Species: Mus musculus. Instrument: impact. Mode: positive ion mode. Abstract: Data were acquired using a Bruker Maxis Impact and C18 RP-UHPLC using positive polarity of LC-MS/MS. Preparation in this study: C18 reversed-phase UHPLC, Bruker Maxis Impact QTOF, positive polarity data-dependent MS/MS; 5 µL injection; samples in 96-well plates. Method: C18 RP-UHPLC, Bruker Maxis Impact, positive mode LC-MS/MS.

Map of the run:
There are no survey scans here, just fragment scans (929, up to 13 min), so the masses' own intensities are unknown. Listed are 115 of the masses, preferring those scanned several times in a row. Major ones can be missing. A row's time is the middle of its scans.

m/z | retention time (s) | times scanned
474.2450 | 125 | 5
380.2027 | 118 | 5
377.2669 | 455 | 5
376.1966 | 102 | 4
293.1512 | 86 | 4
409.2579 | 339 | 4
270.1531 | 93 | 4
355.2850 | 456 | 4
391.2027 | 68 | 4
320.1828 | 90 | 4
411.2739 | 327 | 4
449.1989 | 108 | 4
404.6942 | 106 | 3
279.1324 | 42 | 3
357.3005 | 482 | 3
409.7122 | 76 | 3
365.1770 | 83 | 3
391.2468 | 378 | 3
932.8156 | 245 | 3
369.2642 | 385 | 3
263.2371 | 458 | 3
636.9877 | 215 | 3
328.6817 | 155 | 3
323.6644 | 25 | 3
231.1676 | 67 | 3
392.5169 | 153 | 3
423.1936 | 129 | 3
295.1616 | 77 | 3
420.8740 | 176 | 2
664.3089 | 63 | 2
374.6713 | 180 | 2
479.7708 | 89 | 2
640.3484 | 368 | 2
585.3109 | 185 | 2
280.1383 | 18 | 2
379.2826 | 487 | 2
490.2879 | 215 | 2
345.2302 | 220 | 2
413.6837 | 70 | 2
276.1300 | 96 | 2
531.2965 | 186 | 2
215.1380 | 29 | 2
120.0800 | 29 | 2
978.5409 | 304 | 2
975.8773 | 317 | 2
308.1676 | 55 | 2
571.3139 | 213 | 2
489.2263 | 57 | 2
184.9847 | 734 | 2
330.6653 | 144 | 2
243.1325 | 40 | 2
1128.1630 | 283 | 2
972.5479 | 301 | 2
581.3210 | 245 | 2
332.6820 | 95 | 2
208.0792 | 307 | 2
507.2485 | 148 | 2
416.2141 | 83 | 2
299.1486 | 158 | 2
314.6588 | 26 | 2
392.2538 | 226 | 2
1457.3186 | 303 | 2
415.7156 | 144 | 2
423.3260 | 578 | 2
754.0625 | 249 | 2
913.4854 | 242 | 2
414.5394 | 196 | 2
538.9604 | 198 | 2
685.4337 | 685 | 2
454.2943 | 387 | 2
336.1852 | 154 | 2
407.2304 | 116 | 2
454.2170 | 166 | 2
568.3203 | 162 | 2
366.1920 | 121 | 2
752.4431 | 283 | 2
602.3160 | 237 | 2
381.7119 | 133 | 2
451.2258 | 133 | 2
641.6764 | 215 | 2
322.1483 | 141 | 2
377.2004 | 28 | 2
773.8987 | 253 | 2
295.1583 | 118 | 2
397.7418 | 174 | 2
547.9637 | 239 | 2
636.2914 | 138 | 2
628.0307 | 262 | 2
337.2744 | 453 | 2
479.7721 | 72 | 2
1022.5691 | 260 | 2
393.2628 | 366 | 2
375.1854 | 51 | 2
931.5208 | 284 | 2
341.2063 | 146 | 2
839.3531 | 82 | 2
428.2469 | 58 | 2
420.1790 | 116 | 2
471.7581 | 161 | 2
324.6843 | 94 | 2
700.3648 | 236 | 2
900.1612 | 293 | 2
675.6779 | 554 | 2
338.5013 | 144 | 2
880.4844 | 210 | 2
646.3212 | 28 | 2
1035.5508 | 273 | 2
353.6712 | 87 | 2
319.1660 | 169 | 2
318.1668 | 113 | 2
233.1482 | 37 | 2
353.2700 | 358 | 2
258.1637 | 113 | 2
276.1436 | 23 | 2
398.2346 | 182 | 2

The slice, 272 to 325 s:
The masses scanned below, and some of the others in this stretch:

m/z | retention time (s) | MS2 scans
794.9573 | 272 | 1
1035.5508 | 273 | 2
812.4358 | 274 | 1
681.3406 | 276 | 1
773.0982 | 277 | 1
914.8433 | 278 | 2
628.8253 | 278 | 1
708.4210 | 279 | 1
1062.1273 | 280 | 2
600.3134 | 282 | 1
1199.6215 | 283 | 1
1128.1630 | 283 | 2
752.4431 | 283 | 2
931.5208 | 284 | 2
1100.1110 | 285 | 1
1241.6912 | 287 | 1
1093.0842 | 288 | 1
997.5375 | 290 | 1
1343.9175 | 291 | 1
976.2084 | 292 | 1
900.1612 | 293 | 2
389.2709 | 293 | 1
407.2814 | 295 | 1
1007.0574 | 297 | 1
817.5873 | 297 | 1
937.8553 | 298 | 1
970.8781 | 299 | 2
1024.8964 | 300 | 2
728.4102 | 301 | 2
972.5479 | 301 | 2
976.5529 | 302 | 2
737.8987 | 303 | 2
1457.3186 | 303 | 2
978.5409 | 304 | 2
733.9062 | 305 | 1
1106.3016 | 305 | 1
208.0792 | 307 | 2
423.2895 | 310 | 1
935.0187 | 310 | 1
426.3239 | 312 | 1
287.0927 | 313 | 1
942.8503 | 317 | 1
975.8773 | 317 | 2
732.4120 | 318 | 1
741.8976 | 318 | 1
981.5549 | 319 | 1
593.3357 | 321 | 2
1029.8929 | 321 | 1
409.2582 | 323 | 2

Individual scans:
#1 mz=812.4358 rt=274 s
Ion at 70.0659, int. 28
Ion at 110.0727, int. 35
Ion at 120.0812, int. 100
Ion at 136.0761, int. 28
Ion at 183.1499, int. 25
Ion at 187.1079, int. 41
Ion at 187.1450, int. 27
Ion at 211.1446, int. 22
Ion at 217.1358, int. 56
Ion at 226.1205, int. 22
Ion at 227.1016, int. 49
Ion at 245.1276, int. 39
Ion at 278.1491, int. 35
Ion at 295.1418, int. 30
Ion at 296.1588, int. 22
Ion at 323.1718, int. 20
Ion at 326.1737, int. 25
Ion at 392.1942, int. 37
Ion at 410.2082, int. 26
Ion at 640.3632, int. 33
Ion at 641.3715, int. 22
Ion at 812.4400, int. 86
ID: Small ions: 120.0812 C8H10N+, 70.0659 C4H8N+. Often a marker: 120.0812 (phenylalanine immonium), 70.0659 (proline immonium); isomers are possible.

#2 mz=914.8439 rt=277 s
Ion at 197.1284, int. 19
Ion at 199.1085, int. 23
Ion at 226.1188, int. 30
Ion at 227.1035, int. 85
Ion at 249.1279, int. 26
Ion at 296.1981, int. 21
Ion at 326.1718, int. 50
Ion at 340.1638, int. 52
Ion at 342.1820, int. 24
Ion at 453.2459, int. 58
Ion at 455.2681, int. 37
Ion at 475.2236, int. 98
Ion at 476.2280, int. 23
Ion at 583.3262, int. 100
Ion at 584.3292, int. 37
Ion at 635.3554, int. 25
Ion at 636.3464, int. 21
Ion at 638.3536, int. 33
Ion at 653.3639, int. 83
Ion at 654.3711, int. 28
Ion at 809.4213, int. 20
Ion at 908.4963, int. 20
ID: Unassigned.

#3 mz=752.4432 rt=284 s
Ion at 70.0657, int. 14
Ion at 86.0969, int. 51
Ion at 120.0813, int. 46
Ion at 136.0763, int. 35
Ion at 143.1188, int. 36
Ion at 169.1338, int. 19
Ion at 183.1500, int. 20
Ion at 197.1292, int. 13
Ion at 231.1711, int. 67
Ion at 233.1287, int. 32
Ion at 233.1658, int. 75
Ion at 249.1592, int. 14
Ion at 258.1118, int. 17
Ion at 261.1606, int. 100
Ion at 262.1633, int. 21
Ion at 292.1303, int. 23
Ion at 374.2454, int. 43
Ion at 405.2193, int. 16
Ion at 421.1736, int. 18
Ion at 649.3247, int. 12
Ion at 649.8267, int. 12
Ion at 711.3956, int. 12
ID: Small ions: 120.0813 C8H10N+, 86.0969 C5H12N+, 70.0657 C4H8N+. Often a marker: 120.0813 (phenylalanine immonium), 86.0969 (leucine or isoleucine immonium); isomers are possible.

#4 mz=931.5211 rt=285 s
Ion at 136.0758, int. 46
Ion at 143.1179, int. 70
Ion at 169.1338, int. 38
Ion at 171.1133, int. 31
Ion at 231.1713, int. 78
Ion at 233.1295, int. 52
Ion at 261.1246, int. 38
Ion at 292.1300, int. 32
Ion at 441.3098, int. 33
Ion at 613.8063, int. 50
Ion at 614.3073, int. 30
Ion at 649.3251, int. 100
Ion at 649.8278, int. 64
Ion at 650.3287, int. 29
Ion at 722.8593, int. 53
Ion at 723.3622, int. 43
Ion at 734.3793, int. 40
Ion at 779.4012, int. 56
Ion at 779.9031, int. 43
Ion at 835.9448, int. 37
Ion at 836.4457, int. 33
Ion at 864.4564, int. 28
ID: Unassigned.

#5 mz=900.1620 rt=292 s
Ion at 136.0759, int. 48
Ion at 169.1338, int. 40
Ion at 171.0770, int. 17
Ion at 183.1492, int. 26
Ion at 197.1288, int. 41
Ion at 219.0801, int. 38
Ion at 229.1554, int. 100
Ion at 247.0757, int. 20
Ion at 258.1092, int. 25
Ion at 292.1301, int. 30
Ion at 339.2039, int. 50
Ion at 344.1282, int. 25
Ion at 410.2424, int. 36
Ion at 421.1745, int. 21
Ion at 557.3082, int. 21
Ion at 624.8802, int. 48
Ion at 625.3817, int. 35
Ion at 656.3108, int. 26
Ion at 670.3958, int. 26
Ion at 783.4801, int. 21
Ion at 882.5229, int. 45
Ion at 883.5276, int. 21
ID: Unassigned.

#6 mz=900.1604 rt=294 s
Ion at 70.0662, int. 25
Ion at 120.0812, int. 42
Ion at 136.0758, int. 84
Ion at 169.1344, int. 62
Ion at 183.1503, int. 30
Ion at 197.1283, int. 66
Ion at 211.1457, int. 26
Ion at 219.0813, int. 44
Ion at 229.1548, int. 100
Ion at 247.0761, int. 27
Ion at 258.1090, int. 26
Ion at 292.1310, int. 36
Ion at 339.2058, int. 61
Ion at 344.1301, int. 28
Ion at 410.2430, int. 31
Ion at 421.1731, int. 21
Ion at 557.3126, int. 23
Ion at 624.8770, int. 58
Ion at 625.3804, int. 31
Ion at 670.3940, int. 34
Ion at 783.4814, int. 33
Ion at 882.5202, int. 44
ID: Small ions: 120.0812 C8H10N+, 70.0662 C4H8N+. Often a marker: 120.0812 (phenylalanine immonium), 70.0662 (proline immonium); isomers are possible.

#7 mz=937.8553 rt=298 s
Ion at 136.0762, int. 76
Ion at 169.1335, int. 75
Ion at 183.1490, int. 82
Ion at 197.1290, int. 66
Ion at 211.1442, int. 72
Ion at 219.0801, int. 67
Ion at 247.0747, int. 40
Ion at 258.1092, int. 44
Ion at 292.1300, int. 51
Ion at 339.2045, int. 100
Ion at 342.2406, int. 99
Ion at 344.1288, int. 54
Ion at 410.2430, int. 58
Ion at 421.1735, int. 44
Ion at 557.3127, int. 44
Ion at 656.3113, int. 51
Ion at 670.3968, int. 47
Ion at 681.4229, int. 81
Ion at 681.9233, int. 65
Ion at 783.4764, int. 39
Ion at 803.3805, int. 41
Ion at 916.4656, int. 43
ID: Unknown.

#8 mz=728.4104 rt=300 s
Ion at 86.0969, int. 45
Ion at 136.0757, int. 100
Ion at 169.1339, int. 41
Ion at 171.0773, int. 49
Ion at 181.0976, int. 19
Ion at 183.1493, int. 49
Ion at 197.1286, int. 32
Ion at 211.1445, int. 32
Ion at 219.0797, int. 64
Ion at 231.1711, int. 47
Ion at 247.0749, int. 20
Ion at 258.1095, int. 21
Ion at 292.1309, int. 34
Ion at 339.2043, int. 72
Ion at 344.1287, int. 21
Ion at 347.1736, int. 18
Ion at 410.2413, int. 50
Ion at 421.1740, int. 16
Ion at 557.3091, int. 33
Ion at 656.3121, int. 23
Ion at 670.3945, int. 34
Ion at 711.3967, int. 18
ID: Small ions: 86.0969 C5H12N+. Often a marker: 86.0969 (leucine or isoleucine immonium); isomers are possible.

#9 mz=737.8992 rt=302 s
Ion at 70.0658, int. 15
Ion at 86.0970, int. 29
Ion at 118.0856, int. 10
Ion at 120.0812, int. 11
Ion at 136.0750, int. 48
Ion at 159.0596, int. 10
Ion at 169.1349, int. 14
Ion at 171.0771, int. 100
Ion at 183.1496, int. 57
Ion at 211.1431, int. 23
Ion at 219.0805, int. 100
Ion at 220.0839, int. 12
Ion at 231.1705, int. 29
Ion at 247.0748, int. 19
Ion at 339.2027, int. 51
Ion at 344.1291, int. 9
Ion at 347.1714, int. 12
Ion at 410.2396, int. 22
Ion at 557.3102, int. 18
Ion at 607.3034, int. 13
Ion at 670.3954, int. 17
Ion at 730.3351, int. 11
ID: Small ions: 169.1349 C9H17N2O+, 120.0812 C8H10N+, 118.0856 C5H12NO2+, 86.0970 C5H12N+, 70.0658 C4H8N+. Often a marker: 86.0970 (leucine or isoleucine immonium), 70.0658 (proline immonium); isomers are possible.

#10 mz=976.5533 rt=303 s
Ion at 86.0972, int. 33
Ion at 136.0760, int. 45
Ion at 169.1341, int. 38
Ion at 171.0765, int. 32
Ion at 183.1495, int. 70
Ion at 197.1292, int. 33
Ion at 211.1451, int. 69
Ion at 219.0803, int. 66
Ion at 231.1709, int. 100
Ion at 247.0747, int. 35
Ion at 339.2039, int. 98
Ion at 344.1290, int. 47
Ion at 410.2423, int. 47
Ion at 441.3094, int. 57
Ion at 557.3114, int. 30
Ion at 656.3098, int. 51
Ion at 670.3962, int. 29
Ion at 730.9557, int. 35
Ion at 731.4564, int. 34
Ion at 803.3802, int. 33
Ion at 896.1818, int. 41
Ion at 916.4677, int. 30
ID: Small ions: 86.0972 C5H12N+. Often a marker: 86.0972 (leucine or isoleucine immonium); isomers are possible.

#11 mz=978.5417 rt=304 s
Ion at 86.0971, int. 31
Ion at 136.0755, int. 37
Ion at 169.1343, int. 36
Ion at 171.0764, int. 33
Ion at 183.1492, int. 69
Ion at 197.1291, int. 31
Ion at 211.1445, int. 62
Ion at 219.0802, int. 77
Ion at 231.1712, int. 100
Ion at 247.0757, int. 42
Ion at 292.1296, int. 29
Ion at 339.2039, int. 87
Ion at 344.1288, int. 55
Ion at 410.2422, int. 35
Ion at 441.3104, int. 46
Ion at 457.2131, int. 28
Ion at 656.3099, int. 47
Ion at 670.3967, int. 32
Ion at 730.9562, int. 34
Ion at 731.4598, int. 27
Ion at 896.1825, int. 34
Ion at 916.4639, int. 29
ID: Small ions: 86.0971 C5H12N+. Often a marker: 86.0971 (leucine or isoleucine immonium); isomers are possible.

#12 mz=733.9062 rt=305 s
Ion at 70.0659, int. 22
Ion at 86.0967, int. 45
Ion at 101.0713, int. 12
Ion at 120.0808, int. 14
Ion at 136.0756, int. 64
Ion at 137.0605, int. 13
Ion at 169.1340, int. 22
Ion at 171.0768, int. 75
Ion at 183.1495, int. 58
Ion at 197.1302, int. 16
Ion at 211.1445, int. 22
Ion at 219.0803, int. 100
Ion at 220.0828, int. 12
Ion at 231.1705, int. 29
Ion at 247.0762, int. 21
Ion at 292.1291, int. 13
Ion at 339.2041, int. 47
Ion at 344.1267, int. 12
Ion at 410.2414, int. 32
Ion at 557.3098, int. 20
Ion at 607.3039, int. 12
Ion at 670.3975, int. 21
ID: Small ions: 101.0713 C4H9N2O+, 86.0967 C5H12N+, 70.0659 C4H8N+. Often a marker: 86.0967 (leucine or isoleucine immonium), 70.0659 (proline immonium); isomers are possible.

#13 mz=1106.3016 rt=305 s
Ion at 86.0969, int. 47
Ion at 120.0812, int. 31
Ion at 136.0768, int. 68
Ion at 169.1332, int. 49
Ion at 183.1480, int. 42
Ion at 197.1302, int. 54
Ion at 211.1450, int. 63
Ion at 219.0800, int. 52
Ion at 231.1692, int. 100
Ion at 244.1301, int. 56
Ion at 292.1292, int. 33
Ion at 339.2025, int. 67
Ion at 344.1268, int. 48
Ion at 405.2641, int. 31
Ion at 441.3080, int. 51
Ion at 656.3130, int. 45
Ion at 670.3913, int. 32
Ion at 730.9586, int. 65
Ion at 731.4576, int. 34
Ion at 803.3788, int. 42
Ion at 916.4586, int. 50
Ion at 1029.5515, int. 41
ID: Small ions: 120.0812 C8H10N+, 86.0969 C5H12N+. Often a marker: 120.0812 (phenylalanine immonium), 86.0969 (leucine or isoleucine immonium); isomers are possible.

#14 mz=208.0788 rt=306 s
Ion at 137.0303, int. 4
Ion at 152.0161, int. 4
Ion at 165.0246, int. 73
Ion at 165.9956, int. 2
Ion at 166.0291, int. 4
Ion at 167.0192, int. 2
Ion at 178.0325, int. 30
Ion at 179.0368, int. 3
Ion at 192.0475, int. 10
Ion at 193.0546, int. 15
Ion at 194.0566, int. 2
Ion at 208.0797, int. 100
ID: Likely formula C11H13NOS ([M+H]+, ion C11H14NOS+). A better scan would help confirm this.
Peaks: 152.0161 = C7H6NOS+ (loss of C4H8); 178.0325 = C9H8NOS+ (loss of C2H6); 192.0475 = C10H10NOS+ (loss of CH4); 208.0797 = precursor

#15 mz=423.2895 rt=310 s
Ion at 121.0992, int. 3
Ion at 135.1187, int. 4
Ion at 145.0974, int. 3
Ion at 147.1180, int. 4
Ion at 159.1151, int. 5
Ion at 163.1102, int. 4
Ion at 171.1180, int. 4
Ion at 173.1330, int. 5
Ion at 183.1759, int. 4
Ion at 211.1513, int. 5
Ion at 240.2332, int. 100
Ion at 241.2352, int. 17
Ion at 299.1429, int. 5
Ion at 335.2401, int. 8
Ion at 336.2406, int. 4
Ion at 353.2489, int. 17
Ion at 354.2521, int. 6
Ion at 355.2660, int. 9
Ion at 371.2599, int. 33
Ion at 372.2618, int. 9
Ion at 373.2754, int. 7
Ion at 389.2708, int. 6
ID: Tentatively CCCCCCCCCCCC(=O)NCCC[N+](C)(C)CC(O)CS(=O)(=O)[O-] or a related isomer (C20H42N2O5S, [M+H]+).
Peaks: 147.1180 = C11H15+; 173.1330 = C13H17+; 211.1513 = C13H23S+; 240.2332 = C15H30NO+; 353.2489 = C16H37N2O4S+ (loss of C4H6O)

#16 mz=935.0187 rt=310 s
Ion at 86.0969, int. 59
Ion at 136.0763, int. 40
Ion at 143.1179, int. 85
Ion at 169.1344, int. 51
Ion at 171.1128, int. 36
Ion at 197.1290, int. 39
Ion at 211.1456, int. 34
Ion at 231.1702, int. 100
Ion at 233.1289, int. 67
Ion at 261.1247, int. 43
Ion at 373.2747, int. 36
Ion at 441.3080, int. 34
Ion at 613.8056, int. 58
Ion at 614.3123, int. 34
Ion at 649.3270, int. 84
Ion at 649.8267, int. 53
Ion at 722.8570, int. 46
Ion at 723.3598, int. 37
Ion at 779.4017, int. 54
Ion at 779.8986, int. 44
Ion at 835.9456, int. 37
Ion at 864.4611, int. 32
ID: Small ions: 86.0969 C5H12N+. Often a marker: 86.0969 (leucine or isoleucine immonium); isomers are possible.

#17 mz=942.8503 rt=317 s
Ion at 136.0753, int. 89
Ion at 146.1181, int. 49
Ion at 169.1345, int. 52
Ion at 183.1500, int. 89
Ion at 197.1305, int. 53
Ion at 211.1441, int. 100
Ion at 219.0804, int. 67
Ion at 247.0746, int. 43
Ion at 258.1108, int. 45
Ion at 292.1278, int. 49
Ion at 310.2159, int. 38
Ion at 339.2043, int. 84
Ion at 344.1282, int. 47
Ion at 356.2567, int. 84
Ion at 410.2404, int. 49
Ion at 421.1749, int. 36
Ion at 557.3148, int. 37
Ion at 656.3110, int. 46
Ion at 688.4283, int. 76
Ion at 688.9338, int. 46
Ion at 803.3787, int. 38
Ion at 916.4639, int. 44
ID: Best ion formula, uncertain: C60H112NO6+. Some main peaks are unassigned, so the spectrum may be mixed.

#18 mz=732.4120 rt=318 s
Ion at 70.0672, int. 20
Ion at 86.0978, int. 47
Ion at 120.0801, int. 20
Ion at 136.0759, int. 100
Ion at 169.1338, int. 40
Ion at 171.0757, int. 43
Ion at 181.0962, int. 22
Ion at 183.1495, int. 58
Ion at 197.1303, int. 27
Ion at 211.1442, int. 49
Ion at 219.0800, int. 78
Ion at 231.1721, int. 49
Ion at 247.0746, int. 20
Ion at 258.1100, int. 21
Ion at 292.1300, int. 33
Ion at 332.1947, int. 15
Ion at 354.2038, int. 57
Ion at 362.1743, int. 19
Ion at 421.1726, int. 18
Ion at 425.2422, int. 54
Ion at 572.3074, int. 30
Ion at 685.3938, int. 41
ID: Small ions: 86.0978 C5H12N+. Often a marker: 86.0978 (leucine or isoleucine immonium); isomers are possible.

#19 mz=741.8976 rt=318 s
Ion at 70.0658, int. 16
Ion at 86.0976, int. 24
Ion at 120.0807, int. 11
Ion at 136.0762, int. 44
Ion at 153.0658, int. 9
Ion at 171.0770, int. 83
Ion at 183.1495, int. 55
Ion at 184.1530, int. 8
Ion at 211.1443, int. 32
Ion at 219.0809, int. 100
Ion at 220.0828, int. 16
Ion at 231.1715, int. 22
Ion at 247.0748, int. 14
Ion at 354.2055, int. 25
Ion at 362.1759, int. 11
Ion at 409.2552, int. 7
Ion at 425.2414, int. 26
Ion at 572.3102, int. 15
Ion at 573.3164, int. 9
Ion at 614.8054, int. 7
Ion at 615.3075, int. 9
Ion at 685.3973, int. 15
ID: Small ions: 86.0976 C5H12N+, 70.0658 C4H8N+. Often a marker: 86.0976 (leucine or isoleucine immonium), 70.0658 (proline immonium); isomers are possible.

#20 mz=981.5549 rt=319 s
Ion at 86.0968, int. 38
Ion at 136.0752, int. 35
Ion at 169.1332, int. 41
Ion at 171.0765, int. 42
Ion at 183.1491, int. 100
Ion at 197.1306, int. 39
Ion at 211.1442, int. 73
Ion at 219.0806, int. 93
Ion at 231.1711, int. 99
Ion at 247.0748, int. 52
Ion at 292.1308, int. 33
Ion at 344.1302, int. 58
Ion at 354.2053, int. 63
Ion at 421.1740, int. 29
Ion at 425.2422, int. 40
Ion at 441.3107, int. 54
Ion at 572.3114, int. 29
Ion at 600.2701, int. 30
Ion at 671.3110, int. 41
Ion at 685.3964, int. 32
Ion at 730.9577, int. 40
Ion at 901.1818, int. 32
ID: Small ions: 86.0968 C5H12N+. Often a marker: 86.0968 (leucine or isoleucine immonium); isomers are possible.

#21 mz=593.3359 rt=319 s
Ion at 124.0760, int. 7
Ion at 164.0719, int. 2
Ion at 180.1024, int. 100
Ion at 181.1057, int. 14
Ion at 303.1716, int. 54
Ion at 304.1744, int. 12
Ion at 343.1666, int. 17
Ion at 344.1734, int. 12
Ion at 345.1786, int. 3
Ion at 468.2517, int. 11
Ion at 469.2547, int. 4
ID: [M+H]+ of C33H44N4O6; best candidate, uncertain: Urobilinogen, CCC1=C(C)C(Cc2[nH]c(Cc3[nH]c(CC4NC(=O)C(C)=C4CC)c(C)c3CCC(=O)O)c(CCC(=O)O)c2C)NC1=O. Class: Tetrapyrroles and derivatives.
Ranked candidates for C33H44N4O6 [M+H]+: Urobilinogen, CCC1=C(C)C(Cc2[nH]c(Cc3[nH]c(CC4NC(=O)C(C)=C4CC)c(C)c3CCC(=O)O)c(CCC(=O)O)c2C)NC1=O 65%; CCC1=C(C)C(Cc2[nH]c(Cc3[nH]c(CC4NC(=O)C(CC)=C4C)c(C)c3CCC(=O)O)c(CCC(=O)O)c2C)NC1=O 6%; none of these 29%
Peaks: 124.0760 = C7H10NO+; 180.1024 = C10H14NO2+

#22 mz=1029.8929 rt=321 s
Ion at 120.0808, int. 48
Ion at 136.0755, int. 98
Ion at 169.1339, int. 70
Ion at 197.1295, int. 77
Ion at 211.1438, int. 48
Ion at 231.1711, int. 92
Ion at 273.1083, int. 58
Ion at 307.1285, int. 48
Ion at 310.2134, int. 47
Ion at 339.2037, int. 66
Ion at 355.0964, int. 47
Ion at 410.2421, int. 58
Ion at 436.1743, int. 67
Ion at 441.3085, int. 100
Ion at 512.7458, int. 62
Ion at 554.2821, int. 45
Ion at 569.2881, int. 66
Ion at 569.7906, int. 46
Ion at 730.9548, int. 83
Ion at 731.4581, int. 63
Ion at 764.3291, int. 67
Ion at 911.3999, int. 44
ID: No confident match or formula.

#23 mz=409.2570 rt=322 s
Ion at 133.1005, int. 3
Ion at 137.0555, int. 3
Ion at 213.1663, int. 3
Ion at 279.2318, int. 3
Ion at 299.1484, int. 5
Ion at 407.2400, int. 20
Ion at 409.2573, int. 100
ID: Best ion formula, uncertain: C21H38NaO6+.

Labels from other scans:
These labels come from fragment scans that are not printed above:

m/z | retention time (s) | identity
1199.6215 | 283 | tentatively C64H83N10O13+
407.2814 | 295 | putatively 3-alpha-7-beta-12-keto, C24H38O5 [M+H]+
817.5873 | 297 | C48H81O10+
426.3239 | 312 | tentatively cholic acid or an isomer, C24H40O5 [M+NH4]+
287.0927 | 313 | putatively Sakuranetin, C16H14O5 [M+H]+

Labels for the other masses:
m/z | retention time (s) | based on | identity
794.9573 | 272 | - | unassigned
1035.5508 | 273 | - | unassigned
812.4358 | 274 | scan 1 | unassigned
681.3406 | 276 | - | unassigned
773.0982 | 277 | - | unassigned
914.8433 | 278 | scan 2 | unassigned
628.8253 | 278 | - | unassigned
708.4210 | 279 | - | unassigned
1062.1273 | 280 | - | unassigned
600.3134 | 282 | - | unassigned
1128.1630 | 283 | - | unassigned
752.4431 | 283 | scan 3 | unassigned
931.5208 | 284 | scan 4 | unassigned
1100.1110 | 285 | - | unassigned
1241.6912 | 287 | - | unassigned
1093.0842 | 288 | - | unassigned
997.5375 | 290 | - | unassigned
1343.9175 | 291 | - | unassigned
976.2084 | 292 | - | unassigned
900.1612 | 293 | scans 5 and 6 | unassigned
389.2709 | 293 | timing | probably [M+H-H2O]+ of the molecule that gives 407.2814 (putatively 3-alpha-7-beta-12-keto)
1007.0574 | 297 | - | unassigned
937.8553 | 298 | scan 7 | unassigned
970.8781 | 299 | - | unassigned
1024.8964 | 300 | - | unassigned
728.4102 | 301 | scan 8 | unassigned
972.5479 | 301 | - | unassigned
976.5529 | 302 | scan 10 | unassigned
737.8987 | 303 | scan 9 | unassigned
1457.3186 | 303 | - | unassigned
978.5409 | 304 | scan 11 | unassigned
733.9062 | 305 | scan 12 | unassigned
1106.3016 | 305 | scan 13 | unassigned
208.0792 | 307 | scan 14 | probably C11H13NOS [M+H]+
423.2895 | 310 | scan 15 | tentatively CCCCCCCCCCCC(=O)NCCC[N+](C)(C)CC(O)CS(=O)(=O)[O-] or an isomer, C20H42N2O5S [M+H]+, usually a lab contaminant
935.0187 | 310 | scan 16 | unassigned
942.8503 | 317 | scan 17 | tentatively C60H112NO6+ (the spectrum may be mixed)
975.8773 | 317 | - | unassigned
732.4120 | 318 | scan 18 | unassigned
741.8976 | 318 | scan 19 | unassigned
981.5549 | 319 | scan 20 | unassigned
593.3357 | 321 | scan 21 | tentatively Urobilinogen, C33H44N4O6 [M+H]+
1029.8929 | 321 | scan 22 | unassigned
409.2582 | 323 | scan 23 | tentatively C21H38NaO6+

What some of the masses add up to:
- At 295 s, 2 masses probably come from one molecule, putatively 3-alpha-7-beta-12-keto (C24H38O5): 407.2814 [M+H]+ and 389.2709 [M+H-H2O]+.